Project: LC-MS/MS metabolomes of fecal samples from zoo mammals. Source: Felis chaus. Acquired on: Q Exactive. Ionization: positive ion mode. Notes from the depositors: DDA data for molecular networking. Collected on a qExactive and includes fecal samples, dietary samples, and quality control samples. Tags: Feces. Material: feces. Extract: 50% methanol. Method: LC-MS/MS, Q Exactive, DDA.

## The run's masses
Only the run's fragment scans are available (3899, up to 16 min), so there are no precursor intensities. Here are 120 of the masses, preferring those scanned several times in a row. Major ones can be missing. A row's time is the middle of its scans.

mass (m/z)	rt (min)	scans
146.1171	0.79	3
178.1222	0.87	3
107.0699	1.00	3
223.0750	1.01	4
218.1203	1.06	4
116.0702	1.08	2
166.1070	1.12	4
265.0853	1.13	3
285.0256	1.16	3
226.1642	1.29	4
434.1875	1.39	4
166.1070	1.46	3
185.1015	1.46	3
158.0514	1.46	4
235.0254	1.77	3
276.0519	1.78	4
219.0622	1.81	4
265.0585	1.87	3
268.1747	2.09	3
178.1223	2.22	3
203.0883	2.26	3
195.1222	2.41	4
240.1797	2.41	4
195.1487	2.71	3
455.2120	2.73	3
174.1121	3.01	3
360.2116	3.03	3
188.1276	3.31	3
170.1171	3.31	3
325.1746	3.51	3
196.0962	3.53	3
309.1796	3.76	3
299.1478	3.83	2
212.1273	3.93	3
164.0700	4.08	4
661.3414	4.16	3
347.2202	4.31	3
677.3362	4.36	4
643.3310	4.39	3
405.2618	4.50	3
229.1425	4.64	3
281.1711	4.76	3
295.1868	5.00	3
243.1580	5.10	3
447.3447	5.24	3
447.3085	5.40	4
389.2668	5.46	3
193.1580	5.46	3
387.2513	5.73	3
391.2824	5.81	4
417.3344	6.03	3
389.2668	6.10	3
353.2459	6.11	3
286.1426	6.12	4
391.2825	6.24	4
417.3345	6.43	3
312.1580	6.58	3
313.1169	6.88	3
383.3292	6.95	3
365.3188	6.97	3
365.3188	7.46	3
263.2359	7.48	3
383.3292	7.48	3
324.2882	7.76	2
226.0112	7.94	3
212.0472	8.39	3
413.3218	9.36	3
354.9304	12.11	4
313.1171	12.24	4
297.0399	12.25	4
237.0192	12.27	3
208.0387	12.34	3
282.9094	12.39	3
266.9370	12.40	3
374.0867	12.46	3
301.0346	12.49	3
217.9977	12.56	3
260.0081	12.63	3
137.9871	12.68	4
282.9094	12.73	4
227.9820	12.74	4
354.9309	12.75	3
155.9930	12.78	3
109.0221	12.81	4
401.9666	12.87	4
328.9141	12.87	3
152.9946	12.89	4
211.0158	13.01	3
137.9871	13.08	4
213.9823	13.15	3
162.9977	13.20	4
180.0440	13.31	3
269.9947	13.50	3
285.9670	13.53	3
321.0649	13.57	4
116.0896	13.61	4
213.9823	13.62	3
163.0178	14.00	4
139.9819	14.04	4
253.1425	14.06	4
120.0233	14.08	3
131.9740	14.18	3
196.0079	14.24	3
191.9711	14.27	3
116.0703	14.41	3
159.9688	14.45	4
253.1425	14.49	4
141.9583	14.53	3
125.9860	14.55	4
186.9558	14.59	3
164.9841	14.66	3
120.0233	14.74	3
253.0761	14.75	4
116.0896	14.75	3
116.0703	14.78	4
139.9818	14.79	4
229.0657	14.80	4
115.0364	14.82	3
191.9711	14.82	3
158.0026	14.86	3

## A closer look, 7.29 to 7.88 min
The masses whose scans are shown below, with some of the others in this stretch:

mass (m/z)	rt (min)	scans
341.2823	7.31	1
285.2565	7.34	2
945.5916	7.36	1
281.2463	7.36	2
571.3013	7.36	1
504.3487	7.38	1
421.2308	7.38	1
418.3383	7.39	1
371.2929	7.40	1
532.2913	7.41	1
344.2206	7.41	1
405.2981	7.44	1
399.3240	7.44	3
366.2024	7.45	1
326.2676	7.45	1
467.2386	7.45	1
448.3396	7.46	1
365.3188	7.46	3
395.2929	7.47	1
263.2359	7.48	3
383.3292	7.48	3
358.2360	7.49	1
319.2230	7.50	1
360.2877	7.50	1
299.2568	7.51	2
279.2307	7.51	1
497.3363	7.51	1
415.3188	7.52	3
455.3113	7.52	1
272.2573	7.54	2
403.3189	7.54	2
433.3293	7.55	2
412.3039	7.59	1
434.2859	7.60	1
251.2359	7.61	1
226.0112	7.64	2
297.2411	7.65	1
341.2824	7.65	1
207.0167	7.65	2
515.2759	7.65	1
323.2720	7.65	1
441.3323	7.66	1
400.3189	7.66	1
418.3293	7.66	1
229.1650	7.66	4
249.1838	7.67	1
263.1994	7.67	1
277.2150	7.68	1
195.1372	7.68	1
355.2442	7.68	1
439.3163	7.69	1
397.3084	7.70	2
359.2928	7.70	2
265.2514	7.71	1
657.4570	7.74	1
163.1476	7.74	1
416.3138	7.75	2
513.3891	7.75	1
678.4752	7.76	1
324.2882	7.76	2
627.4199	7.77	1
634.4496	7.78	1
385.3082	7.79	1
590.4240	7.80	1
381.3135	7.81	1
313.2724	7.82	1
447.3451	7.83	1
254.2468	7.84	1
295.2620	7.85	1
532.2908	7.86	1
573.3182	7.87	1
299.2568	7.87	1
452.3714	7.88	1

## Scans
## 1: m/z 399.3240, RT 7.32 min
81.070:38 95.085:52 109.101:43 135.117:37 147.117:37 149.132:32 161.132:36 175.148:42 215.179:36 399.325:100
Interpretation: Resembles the [M+H-2H2O]+ spectrum of ChenoDeoxyCholic acid (CC(CCC(=O)O)C1CCC2C3C(O)CC4CC(O)CCC4(C)C3CCC12C, m/z 357.2788); the precursor differs by +C3H6. Ion formula C27H43O2+.
Fragment ions:
- 81.070 C6H9+
- 95.085 C7H11+
- 109.101 C8H13+
- 135.117 C10H15+
- 147.117 C11H15+
- 149.132 C11H17+
- 161.132 C12H17+
- 175.148 C13H19+
- 215.179 C16H23+
- 399.325 precursor

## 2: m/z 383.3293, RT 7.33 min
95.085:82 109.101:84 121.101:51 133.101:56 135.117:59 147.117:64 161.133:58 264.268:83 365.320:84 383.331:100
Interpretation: Ion formula C27H43O+; adduct and structure open. Class: Steroids and steroid derivatives.
Fragment ions:
- 95.085 C7H11+
- 109.101 C8H13+
- 121.101 C9H13+
- 133.101 C10H13+
- 135.117 C10H15+
- 147.117 C11H15+
- 161.133 C12H17+
- 365.320 C27H41+
- 383.331 precursor

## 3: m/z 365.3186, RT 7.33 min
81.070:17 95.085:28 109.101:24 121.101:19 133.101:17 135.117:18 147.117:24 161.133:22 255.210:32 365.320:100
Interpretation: Ion formula C27H41+; adduct and structure open. Class: Steroids and steroid derivatives.
Fragment ions:
- 81.070 C6H9+
- 95.085 C7H11+
- 109.101 C8H13+
- 121.101 C9H13+
- 133.101 C10H13+
- 135.117 C10H15+
- 147.117 C11H15+
- 161.133 C12H17+
- 255.210 C19H27+
- 365.320 precursor

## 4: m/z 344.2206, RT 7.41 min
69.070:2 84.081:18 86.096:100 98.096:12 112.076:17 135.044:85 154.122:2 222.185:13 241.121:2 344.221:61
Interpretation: [M+H]+ of Piperolein B (C21H29NO3); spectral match. C(CC=Cc1ccc2c(c1)OCO2)CCCCC(=O)N1CCCCC1.
Fragment ions:
- 69.070 C5H9+
- 84.081 C5H10N+ tetrahydropyridinium (piperidine type)
- 86.096 C5H12N+ (*N1CCCCC1)
- 98.096 C6H12N+
- 112.076 C6H10NO+ (*C(=O)N1CCCCC1)
- 135.044 C8H7O2+
- 154.122 C9H16NO+ (*CCCC(=O)N1CCCCC1)
- 222.185 C14H24NO+ (*C=CCCCCCCC(=O)N1CCCCC1)
- 241.121 C16H17O2+
- 344.221 precursor

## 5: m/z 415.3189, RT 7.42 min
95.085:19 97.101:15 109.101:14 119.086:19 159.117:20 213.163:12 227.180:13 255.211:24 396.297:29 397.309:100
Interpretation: Ion formula C27H43O3+; adduct and structure open. Class: Steroids and steroid derivatives.
Fragment ions:
- 95.085 C7H11+
- 97.101 C7H13+
- 109.101 C8H13+
- 119.086 C9H11+
- 159.117 C12H15+
- 213.163 C16H21+
- 227.180 C17H23+
- 255.211 C19H27+
- 397.309 C27H41O2+

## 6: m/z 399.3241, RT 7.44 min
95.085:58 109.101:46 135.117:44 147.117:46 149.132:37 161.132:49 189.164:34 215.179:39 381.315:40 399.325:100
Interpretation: Ion formula C27H43O2+; adduct and structure open. May be an in-source fragment.
Fragment ions:
- 95.085 C7H11+
- 109.101 C8H13+
- 135.117 C10H15+
- 147.117 C11H15+
- 149.132 C11H17+
- 161.132 C12H17+
- 189.164 C14H21+
- 215.179 C16H23+
- 381.315 C27H41O+
- 399.325 precursor

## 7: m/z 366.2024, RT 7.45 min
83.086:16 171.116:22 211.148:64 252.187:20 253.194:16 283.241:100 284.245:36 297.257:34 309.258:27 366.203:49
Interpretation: Elutes with scan 4, and the two masses fit one molecule, C21H29NO3, as [M+H]+ there and [M+Na]+ here. That would make the ion C21H29NNaO3+.

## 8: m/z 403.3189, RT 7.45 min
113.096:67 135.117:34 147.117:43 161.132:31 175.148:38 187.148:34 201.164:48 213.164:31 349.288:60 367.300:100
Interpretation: Ion formula C26H43O3+; adduct and structure open. Class: Steroids and steroid derivatives.
Fragment ions:
- 113.096 C7H13O+
- 135.117 C10H15+
- 147.117 C11H15+
- 161.132 C12H17+
- 175.148 C13H19+
- 187.148 C14H19+
- 201.164 C15H21+
- 213.164 C16H21+
- 349.288 C26H37+
- 367.300 C26H39O+

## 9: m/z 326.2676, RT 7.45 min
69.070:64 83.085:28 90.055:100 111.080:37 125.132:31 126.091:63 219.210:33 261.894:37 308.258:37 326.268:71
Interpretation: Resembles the [M+H-H2O]+ spectrum of 3-hydroxyhexadecanoyl glycine (CCCCCCCCCCCCCC(O)CC(=O)NCC(=O)O, m/z 312.2533); the precursor differs by +CH2. Ion formula C19H36NO3+. The formula is firmer than the structure.
Fragment ions:
- 69.070 C5H9+
- 83.085 C6H11+
- 90.055 C3H8NO2+
- 111.080 C7H11O+
- 125.132 C9H17+
- 126.091 C7H12NO+
- 219.210 C16H27+
- 308.258 C19H34NO2+
- 326.268 precursor

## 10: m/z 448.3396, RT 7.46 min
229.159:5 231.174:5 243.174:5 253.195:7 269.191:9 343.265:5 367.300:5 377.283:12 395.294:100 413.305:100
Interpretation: [M+NH4]+ of C27H42O4; a weak lead is CC(CCCC(C)C1CCC2C3C(O)CC4=CC(=O)CCC4(C)C3CCC12C)C(=O)O or something close to it.
Candidates for C27H42O4 [M+NH4]+, with the chance of each:
- CC(CCCC(C)C1CCC2C3C(O)CC4=CC(=O)CCC4(C)C3CCC12C)C(=O)O, p=25%
- other, p=75%
Fragment ions:
- 229.159 C16H21O+
- 231.174 C16H23O+
- 243.174 C17H23O+
- 367.300 C26H39O+
- 377.283 C27H37O+
- 395.294 C27H39O2+
- 413.305 C27H41O3+

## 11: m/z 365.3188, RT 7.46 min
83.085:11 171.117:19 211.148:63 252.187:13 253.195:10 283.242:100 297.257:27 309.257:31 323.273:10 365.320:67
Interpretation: Tentative composition C27H41+.
Fragment ions:
- 83.085 C6H11+
- 171.117 C13H15+
- 211.148 C16H19+
- 252.187 C19H24+•
- 253.195 C19H25+
- 283.242 C21H31+
- 297.257 C22H33+
- 309.257 C23H33+
- 323.273 C24H35+
- 365.320 precursor

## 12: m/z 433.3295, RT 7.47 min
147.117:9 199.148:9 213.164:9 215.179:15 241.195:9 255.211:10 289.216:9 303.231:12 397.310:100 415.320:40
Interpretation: Ion formula C27H45O4+; adduct and structure open. Class: Steroids and steroid derivatives.
Fragment ions:
- 147.117 C11H15+
- 199.148 C15H19+
- 213.164 C16H21+
- 215.179 C16H23+
- 241.195 C18H25+
- 255.211 C19H27+
- 289.216 C19H29O2+
- 303.231 C20H31O2+
- 397.310 C27H41O2+
- 415.320 C27H43O3+

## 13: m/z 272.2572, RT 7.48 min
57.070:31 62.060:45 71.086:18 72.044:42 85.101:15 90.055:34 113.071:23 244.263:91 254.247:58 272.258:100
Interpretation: Level 3: NAE 14:0 | C16H33NO2 | [M+H]+. Branching and the place of the chain on the backbone are not determined.
Fragment ions:
- 57.070 C4H9+
- 62.060 C2H8NO+
- 71.086 C5H11+
- 72.044 C3H6NO+
- 85.101 C6H13+
- 90.055 C3H8NO2+
- 244.263 C15H34NO+
- 254.247 C16H32NO+
- 272.258 precursor

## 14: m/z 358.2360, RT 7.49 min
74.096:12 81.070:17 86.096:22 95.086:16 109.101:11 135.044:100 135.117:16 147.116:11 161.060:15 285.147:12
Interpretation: [M+H]+ of C22H31NO3; a weak lead is CC(C)CNC(=O)C=CCCCCCCC=Cc1ccc2c(c1)OCO2 or something close to it. Class: Benzodioxoles.
Candidates for C22H31NO3 [M+H]+, with the chance of each:
- CC(C)CNC(=O)C=CCCCCCCC=Cc1ccc2c(c1)OCO2, p=22%
- other, p=78%
Fragment ions:
- 74.096 C4H12N+
- 81.070 C6H9+
- 86.096 C5H12N+
- 95.086 C7H11+
- 109.101 C8H13+
- 135.044 C8H7O2+
- 135.117 C10H15+
- 147.116 C11H15+
- 161.060 C10H9O2+

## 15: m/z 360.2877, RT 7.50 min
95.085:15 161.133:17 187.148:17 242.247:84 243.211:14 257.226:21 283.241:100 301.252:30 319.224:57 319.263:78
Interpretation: Formula candidates: C23H38NO2+, score 0.84. The first would be C23H37NO2 as [M+H]+. Under C23H38NO2+: assigned ions: 319.263 C21H35O2+, 301.252 C21H33O+, 283.241 C21H31+, 257.226 C19H29+, 243.211 C18H27+, 242.247 C15H32NO+, 187.148 C14H19+, 161.133 C12H17+, 95.085 C7H11+.

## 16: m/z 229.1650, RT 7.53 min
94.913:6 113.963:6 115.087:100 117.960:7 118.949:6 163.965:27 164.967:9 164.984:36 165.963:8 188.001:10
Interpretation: Ion formula C10H21N4O2+; adduct and structure open.
Fragment ions:
- 115.087 C5H11N2O+

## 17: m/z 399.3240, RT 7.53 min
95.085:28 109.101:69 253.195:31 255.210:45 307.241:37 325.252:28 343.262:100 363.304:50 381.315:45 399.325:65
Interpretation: Ion formula C27H43O2+; adduct and structure open.
Fragment ions:
- 95.085 C7H11+
- 109.101 C8H13+
- 253.195 C19H25+
- 255.210 C19H27+
- 325.252 C23H33O+
- 343.262 C23H35O2+
- 363.304 C27H39+
- 381.315 C27H41O+
- 399.325 precursor

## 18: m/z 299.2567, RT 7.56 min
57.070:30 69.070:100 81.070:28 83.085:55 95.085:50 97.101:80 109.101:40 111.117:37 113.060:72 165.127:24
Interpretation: Ion formula C18H35O3+; adduct and structure open.
Fragment ions:
- 57.070 C4H9+
- 69.070 C5H9+
- 81.070 C6H9+
- 83.085 C6H11+
- 95.085 C7H11+
- 97.101 C7H13+
- 109.101 C8H13+
- 111.117 C8H15+
- 113.060 C6H9O2+

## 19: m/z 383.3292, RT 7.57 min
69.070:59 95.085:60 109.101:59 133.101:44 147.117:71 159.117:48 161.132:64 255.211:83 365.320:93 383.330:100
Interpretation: Ion formula C27H43O+; adduct and structure open.
Fragment ions:
- 69.070 C5H9+
- 95.085 C7H11+
- 109.101 C8H13+
- 133.101 C10H13+
- 147.117 C11H15+
- 159.117 C12H15+
- 161.132 C12H17+
- 255.211 C19H27+
- 365.320 C27H41+
- 383.330 precursor

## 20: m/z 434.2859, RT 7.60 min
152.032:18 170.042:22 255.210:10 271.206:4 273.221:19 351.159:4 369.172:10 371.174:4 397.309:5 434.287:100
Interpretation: Tentative composition C23H41NNaO5+.
Fragment ions:
- 152.032 C5H7NNaO3+
- 170.042 C5H9NNaO4+
- 273.221 C19H29O+
- 434.287 precursor

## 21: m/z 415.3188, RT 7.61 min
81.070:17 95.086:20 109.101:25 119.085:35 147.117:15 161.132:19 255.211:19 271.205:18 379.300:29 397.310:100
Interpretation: Ion formula C27H43O3+; adduct and structure open. Class: Steroids and steroid derivatives.
Fragment ions:
- 81.070 C6H9+
- 95.086 C7H11+
- 109.101 C8H13+
- 119.085 C9H11+
- 147.117 C11H15+
- 161.132 C12H17+
- 255.211 C19H27+
- 271.205 C19H27O+
- 379.300 C27H39O+
- 397.310 C27H41O2+

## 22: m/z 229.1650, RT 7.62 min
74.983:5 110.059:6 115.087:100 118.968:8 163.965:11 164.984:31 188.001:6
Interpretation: Ion formula C10H21N4O2+; adduct and structure open.
Fragment ions:
- 110.059 C6H8NO+
- 115.087 C5H11N2O+

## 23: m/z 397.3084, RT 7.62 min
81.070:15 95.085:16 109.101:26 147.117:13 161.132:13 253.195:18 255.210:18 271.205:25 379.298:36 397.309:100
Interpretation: Ion formula C27H41O2+; adduct and structure open.
Fragment ions:
- 81.070 C6H9+
- 95.085 C7H11+
- 109.101 C8H13+
- 147.117 C11H15+
- 161.132 C12H17+
- 253.195 C19H25+
- 255.210 C19H27+
- 271.205 C19H27O+
- 379.298 C27H39O+
- 397.309 precursor

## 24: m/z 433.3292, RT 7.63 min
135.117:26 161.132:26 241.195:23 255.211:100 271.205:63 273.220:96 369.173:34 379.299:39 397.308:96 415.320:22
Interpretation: Ion formula C27H45O4+; adduct and structure open.
Fragment ions:
- 135.117 C10H15+
- 161.132 C12H17+
- 241.195 C18H25+
- 255.211 C19H27+
- 271.205 C19H27O+
- 273.220 C19H29O+
- 379.299 C27H39O+
- 397.308 C27H41O2+
- 415.320 C27H43O3+

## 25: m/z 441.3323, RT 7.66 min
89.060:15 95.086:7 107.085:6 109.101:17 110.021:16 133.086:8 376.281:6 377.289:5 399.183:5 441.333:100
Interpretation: Ion formula C27H46NaO3+; adduct and structure open. Another ion of the same compound would help confirm this.
Fragment ions:
- 95.086 C7H11+
- 107.085 C8H11+
- 109.101 C8H13+
- 441.333 precursor

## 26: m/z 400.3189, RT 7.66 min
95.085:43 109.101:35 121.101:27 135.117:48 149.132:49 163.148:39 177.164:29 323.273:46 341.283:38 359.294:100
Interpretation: Ion formula C26H42NO2+; adduct and structure open. Class: Steroids and steroid derivatives.
Fragment ions:
- 95.085 C7H11+
- 109.101 C8H13+
- 121.101 C9H13+
- 135.117 C10H15+
- 149.132 C11H17+
- 163.148 C12H19+
- 177.164 C13H21+
- 323.273 C24H35+
- 341.283 C24H37O+
- 359.294 C24H39O2+

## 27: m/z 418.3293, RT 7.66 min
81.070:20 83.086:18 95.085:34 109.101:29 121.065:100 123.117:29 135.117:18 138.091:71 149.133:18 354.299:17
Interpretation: Ion formula C26H44NO3+; adduct and structure open.
Fragment ions:
- 81.070 C6H9+
- 83.086 C6H11+
- 95.085 C7H11+
- 109.101 C8H13+
- 121.065 C8H9O+
- 123.117 C9H15+
- 135.117 C10H15+
- 138.091 C8H12NO+
- 149.133 C11H17+
- 354.299 C21H40NO3+

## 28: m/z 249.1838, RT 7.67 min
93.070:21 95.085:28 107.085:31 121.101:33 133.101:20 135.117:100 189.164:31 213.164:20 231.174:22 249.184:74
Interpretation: Ion formula C16H25O2+; adduct and structure open.
Fragment ions:
- 93.070 C7H9+
- 95.085 C7H11+
- 107.085 C8H11+
- 121.101 C9H13+
- 133.101 C10H13+
- 135.117 C10H15+
- 189.164 C14H21+
- 213.164 C16H21+
- 231.174 C16H23O+
- 249.184 precursor

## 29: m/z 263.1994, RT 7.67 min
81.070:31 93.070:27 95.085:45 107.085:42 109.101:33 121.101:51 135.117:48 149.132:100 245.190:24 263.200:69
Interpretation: Ion formula C17H27O2+; adduct and structure open.
Fragment ions:
- 81.070 C6H9+
- 93.070 C7H9+
- 95.085 C7H11+
- 107.085 C8H11+
- 109.101 C8H13+
- 121.101 C9H13+
- 135.117 C10H15+
- 149.132 C11H17+
- 245.190 C17H25O+
- 263.200 precursor

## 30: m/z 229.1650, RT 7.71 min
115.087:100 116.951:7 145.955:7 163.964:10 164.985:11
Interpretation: Ion formula C10H21N4O2+; adduct and structure open.
Fragment ions:
- 115.087 C5H11N2O+

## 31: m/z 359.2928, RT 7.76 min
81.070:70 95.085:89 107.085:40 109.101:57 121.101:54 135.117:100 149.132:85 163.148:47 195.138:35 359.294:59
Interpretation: Lithocholic acid, C24H40O3, [M+H-H2O]+, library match (level 2). SMILES CC(CCC(=O)O)C1CCC2C3CCC4CC(O)CCC4(C)C3CCC12C.
Fragment ions:
- 81.070 C6H9+
- 95.085 C7H11+
- 107.085 C8H11+
- 109.101 C8H13+
- 121.101 C9H13+
- 135.117 C10H15+
- 149.132 C11H17+
- 163.148 C12H19+
- 195.138 C12H19O2+
- 359.294 precursor

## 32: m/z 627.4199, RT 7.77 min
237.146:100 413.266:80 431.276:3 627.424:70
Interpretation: Not annotated.

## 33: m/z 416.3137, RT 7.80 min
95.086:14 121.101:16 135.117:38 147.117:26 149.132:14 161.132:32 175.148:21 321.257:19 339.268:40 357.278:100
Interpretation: Ion formula C26H42NO3+; adduct and structure open.
Fragment ions:
- 95.086 C7H11+
- 121.101 C9H13+
- 135.117 C10H15+
- 147.117 C11H15+
- 149.132 C11H17+
- 161.132 C12H17+
- 175.148 C13H19+
- 321.257 C24H33+
- 339.268 C24H35O+
- 357.278 C24H37O2+

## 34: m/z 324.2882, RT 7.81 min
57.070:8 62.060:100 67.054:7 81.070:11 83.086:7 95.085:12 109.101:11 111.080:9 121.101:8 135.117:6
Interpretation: [M+H]+ of NAE 18:2, C20H37NO2.
Fragment ions:
- 57.070 C4H9+
- 62.060 C2H8NO+
- 67.054 C5H7+
- 81.070 C6H9+
- 83.086 C6H11+
- 95.085 C7H11+
- 109.101 C8H13+
- 111.080 C7H11O+
- 121.101 C9H13+
- 135.117 C10H15+

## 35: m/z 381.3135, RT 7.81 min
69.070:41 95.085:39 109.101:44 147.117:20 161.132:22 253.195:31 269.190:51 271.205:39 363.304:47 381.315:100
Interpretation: Ion formula C27H41O+; adduct and structure open.
Fragment ions:
- 69.070 C5H9+
- 95.085 C7H11+
- 109.101 C8H13+
- 147.117 C11H15+
- 161.132 C12H17+
- 253.195 C19H25+
- 269.190 C19H25O+
- 271.205 C19H27O+
- 363.304 C27H39+
- 381.315 precursor

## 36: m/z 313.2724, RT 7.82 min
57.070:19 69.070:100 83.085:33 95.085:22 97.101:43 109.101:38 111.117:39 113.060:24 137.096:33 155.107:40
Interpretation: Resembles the [M+H]+ spectrum of FA 16:1 (m/z 255.2319); the precursor differs by +C3H6O. Likely C19H36O3, observed as [M+H]+. Treat the relationship as a lead only.
Fragment ions:
- 57.070 C4H9+
- 69.070 C5H9+
- 83.085 C6H11+
- 95.085 C7H11+
- 97.101 C7H13+
- 109.101 C8H13+
- 111.117 C8H15+
- 113.060 C6H9O2+
- 137.096 C9H13O+
- 155.107 C9H15O2+

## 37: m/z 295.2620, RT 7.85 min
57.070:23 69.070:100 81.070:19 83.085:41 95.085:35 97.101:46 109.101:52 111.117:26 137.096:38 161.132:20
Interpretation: Appears at about the same time as scan 36, and together they fit one molecule, C19H36O3, as [M+H]+ there and [M+H-H2O]+ here. The ion is then C19H35O2+.
Fragment ions:
- 57.070 C4H9+
- 69.070 C5H9+
- 81.070 C6H9+
- 83.085 C6H11+
- 95.085 C7H11+
- 97.101 C7H13+
- 109.101 C8H13+
- 111.117 C8H15+
- 137.096 C9H13O+
- 161.132 C12H17+

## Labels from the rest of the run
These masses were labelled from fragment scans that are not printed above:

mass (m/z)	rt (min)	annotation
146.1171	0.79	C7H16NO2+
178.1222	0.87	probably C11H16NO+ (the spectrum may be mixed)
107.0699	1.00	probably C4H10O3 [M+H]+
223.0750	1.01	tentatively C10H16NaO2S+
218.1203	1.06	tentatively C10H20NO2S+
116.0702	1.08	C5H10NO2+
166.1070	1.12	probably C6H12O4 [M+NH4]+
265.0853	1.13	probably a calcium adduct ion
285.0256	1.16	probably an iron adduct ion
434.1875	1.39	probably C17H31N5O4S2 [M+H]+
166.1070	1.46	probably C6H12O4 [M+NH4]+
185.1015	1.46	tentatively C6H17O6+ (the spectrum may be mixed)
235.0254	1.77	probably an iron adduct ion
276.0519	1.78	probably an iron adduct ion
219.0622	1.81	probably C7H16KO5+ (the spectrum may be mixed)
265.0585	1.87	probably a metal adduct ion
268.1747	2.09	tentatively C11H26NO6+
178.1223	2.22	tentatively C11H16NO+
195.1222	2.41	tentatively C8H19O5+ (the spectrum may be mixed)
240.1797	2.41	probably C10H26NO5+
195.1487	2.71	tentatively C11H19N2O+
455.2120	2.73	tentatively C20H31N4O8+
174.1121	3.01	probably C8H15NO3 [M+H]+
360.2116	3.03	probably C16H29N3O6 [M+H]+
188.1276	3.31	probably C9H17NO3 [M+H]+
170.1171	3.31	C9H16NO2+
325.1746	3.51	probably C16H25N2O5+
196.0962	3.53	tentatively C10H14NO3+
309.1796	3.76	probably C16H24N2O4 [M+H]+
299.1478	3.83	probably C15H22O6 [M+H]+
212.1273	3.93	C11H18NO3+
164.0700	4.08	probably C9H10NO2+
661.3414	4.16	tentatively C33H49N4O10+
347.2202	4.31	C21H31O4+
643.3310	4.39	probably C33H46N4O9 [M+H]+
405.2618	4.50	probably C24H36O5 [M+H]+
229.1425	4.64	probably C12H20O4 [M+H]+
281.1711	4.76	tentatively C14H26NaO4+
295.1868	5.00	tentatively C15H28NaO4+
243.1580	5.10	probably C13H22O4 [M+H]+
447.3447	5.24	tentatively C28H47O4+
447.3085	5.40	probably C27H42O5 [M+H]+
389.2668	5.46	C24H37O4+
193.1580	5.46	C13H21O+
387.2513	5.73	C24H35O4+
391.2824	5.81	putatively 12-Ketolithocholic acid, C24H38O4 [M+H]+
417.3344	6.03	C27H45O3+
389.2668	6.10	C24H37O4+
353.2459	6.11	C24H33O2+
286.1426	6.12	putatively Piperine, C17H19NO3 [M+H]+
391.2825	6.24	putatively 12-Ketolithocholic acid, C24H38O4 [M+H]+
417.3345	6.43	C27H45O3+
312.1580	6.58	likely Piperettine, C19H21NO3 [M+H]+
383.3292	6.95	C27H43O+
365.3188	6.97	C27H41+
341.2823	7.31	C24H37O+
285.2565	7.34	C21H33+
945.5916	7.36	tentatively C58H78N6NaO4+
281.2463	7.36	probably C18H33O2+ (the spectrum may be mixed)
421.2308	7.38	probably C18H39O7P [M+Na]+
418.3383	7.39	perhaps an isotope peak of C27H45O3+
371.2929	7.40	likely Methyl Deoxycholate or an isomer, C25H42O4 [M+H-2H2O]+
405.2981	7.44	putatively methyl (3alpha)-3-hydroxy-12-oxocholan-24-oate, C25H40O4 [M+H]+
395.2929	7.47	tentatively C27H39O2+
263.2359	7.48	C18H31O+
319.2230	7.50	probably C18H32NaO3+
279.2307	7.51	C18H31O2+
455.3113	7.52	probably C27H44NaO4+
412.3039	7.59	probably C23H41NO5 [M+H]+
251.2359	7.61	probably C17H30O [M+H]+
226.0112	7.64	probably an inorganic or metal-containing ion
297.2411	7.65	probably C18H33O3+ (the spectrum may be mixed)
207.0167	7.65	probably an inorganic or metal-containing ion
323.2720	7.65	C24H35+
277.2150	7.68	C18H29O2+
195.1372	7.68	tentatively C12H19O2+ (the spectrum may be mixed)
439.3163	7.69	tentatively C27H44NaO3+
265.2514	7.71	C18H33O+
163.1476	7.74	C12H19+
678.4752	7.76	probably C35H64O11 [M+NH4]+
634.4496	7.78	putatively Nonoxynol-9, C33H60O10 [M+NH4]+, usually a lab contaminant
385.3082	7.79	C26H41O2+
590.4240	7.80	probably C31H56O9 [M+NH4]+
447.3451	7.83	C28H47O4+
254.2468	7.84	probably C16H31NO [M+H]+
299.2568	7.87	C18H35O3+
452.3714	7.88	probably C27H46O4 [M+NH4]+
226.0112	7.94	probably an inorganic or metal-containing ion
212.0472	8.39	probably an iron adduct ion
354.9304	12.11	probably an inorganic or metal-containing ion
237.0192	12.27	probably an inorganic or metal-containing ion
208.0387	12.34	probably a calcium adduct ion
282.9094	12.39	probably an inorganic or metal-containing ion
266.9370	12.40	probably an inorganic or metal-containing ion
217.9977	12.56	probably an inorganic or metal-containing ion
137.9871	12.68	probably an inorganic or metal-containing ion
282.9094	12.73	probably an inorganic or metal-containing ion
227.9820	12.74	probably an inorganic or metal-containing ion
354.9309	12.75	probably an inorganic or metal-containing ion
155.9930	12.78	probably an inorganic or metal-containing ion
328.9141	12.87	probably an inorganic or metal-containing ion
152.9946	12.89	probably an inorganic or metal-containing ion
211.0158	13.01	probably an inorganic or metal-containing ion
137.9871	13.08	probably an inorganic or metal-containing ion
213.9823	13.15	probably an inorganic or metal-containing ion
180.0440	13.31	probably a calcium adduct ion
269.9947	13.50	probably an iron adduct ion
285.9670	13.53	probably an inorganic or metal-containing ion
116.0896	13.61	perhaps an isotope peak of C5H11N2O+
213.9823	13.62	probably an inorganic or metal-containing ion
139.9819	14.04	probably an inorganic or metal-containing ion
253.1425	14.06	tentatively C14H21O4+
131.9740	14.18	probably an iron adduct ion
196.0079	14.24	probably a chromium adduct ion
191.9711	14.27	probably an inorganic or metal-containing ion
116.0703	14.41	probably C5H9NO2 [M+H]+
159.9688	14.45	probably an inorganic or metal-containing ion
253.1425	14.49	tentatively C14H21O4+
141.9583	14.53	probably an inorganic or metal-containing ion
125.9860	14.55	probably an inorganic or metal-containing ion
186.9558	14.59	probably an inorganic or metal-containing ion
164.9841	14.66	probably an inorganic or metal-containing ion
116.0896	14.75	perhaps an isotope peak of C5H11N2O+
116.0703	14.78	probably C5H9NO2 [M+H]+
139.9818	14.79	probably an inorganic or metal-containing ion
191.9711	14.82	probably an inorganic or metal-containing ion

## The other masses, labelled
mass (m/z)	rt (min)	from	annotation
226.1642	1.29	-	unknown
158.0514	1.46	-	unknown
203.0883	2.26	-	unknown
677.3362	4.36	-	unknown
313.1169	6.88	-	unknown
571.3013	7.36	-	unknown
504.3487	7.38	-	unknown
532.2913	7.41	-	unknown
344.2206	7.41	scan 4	putatively Piperolein B, C21H29NO3 [M+H]+
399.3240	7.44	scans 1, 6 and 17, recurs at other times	C27H43O2+ (perhaps background, or a peak's tail)
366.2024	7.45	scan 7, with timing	probably [M+Na]+ of the molecule that gives 344.2206 (putatively Piperolein B)
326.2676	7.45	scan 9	C19H36NO3+
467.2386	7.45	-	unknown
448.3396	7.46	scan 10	tentatively CC(CCCC(C)C1CCC2C3C(O)CC4=CC(=O)CCC4(C)C3CCC12C)C(=O)O or an isomer, C27H42O4 [M+NH4]+
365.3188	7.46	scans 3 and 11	C27H41+
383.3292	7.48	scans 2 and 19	C27H43O+
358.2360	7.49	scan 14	tentatively CC(C)CNC(=O)C=CCCCCCCC=Cc1ccc2c(c1)OCO2 or an isomer, C22H31NO3 [M+H]+
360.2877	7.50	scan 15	unknown
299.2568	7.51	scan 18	C18H35O3+
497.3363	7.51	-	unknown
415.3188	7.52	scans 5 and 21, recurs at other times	C27H43O3+ (perhaps background, or a peak's tail)
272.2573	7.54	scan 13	NAE 14:0, C16H33NO2 [M+H]+
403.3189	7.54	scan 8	C26H43O3+
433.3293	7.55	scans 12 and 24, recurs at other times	C27H45O4+ (perhaps background, or a peak's tail)
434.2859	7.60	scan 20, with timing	probably [M+Na]+ of the molecule that gives 412.3039 (C23H41NO5)
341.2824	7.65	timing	probably [M+H-2H2O]+ of the molecule that gives 359.2928 (putatively Lithocholic acid)
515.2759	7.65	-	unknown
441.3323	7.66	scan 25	probably C27H46NaO3+
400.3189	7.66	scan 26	C26H42NO2+
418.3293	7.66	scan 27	C26H44NO3+
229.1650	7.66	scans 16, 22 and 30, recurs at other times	C10H21N4O2+ (perhaps background, or a peak's tail)
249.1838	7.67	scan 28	C16H25O2+
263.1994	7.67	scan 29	C17H27O2+
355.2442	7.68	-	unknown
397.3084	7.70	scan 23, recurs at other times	C27H41O2+ (perhaps background, or a peak's tail)
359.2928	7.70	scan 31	putatively Lithocholic acid, C24H40O3 [M+H-H2O]+
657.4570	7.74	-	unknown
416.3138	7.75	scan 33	C26H42NO3+
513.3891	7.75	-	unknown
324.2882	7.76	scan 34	NAE 18:2, C20H37NO2 [M+H]+
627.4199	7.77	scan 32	unknown
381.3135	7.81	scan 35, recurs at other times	C27H41O+ (perhaps background, or a peak's tail)
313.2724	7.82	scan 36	probably C19H36O3 [M+H]+
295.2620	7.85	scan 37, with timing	probably [M+H-H2O]+ of the molecule that gives 313.2724 (C19H36O3)
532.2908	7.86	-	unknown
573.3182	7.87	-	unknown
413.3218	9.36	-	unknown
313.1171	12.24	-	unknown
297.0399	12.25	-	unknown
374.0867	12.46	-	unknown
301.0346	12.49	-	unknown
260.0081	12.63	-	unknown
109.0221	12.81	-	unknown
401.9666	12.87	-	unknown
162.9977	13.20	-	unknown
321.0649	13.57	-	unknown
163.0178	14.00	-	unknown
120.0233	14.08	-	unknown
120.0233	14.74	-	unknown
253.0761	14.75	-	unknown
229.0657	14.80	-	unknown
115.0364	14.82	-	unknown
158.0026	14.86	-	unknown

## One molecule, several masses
- At 7.41 min, 2 masses probably come from one molecule, putatively Piperolein B (C21H29NO3): 344.2206 [M+H]+ and 366.2024 [M+Na]+.
- At 7.59 min, 2 masses probably come from one molecule, C23H41NO5: 412.3039 [M+H]+ and 434.2859 [M+Na]+.
- At 7.70 min, 2 masses probably come from one molecule, putatively Lithocholic acid (C24H40O3): 359.2928 [M+H-H2O]+ and 341.2824 [M+H-2H2O]+.
- At 7.82 min, 2 masses probably come from one molecule, C19H36O3: 313.2724 [M+H]+ and 295.2620 [M+H-H2O]+.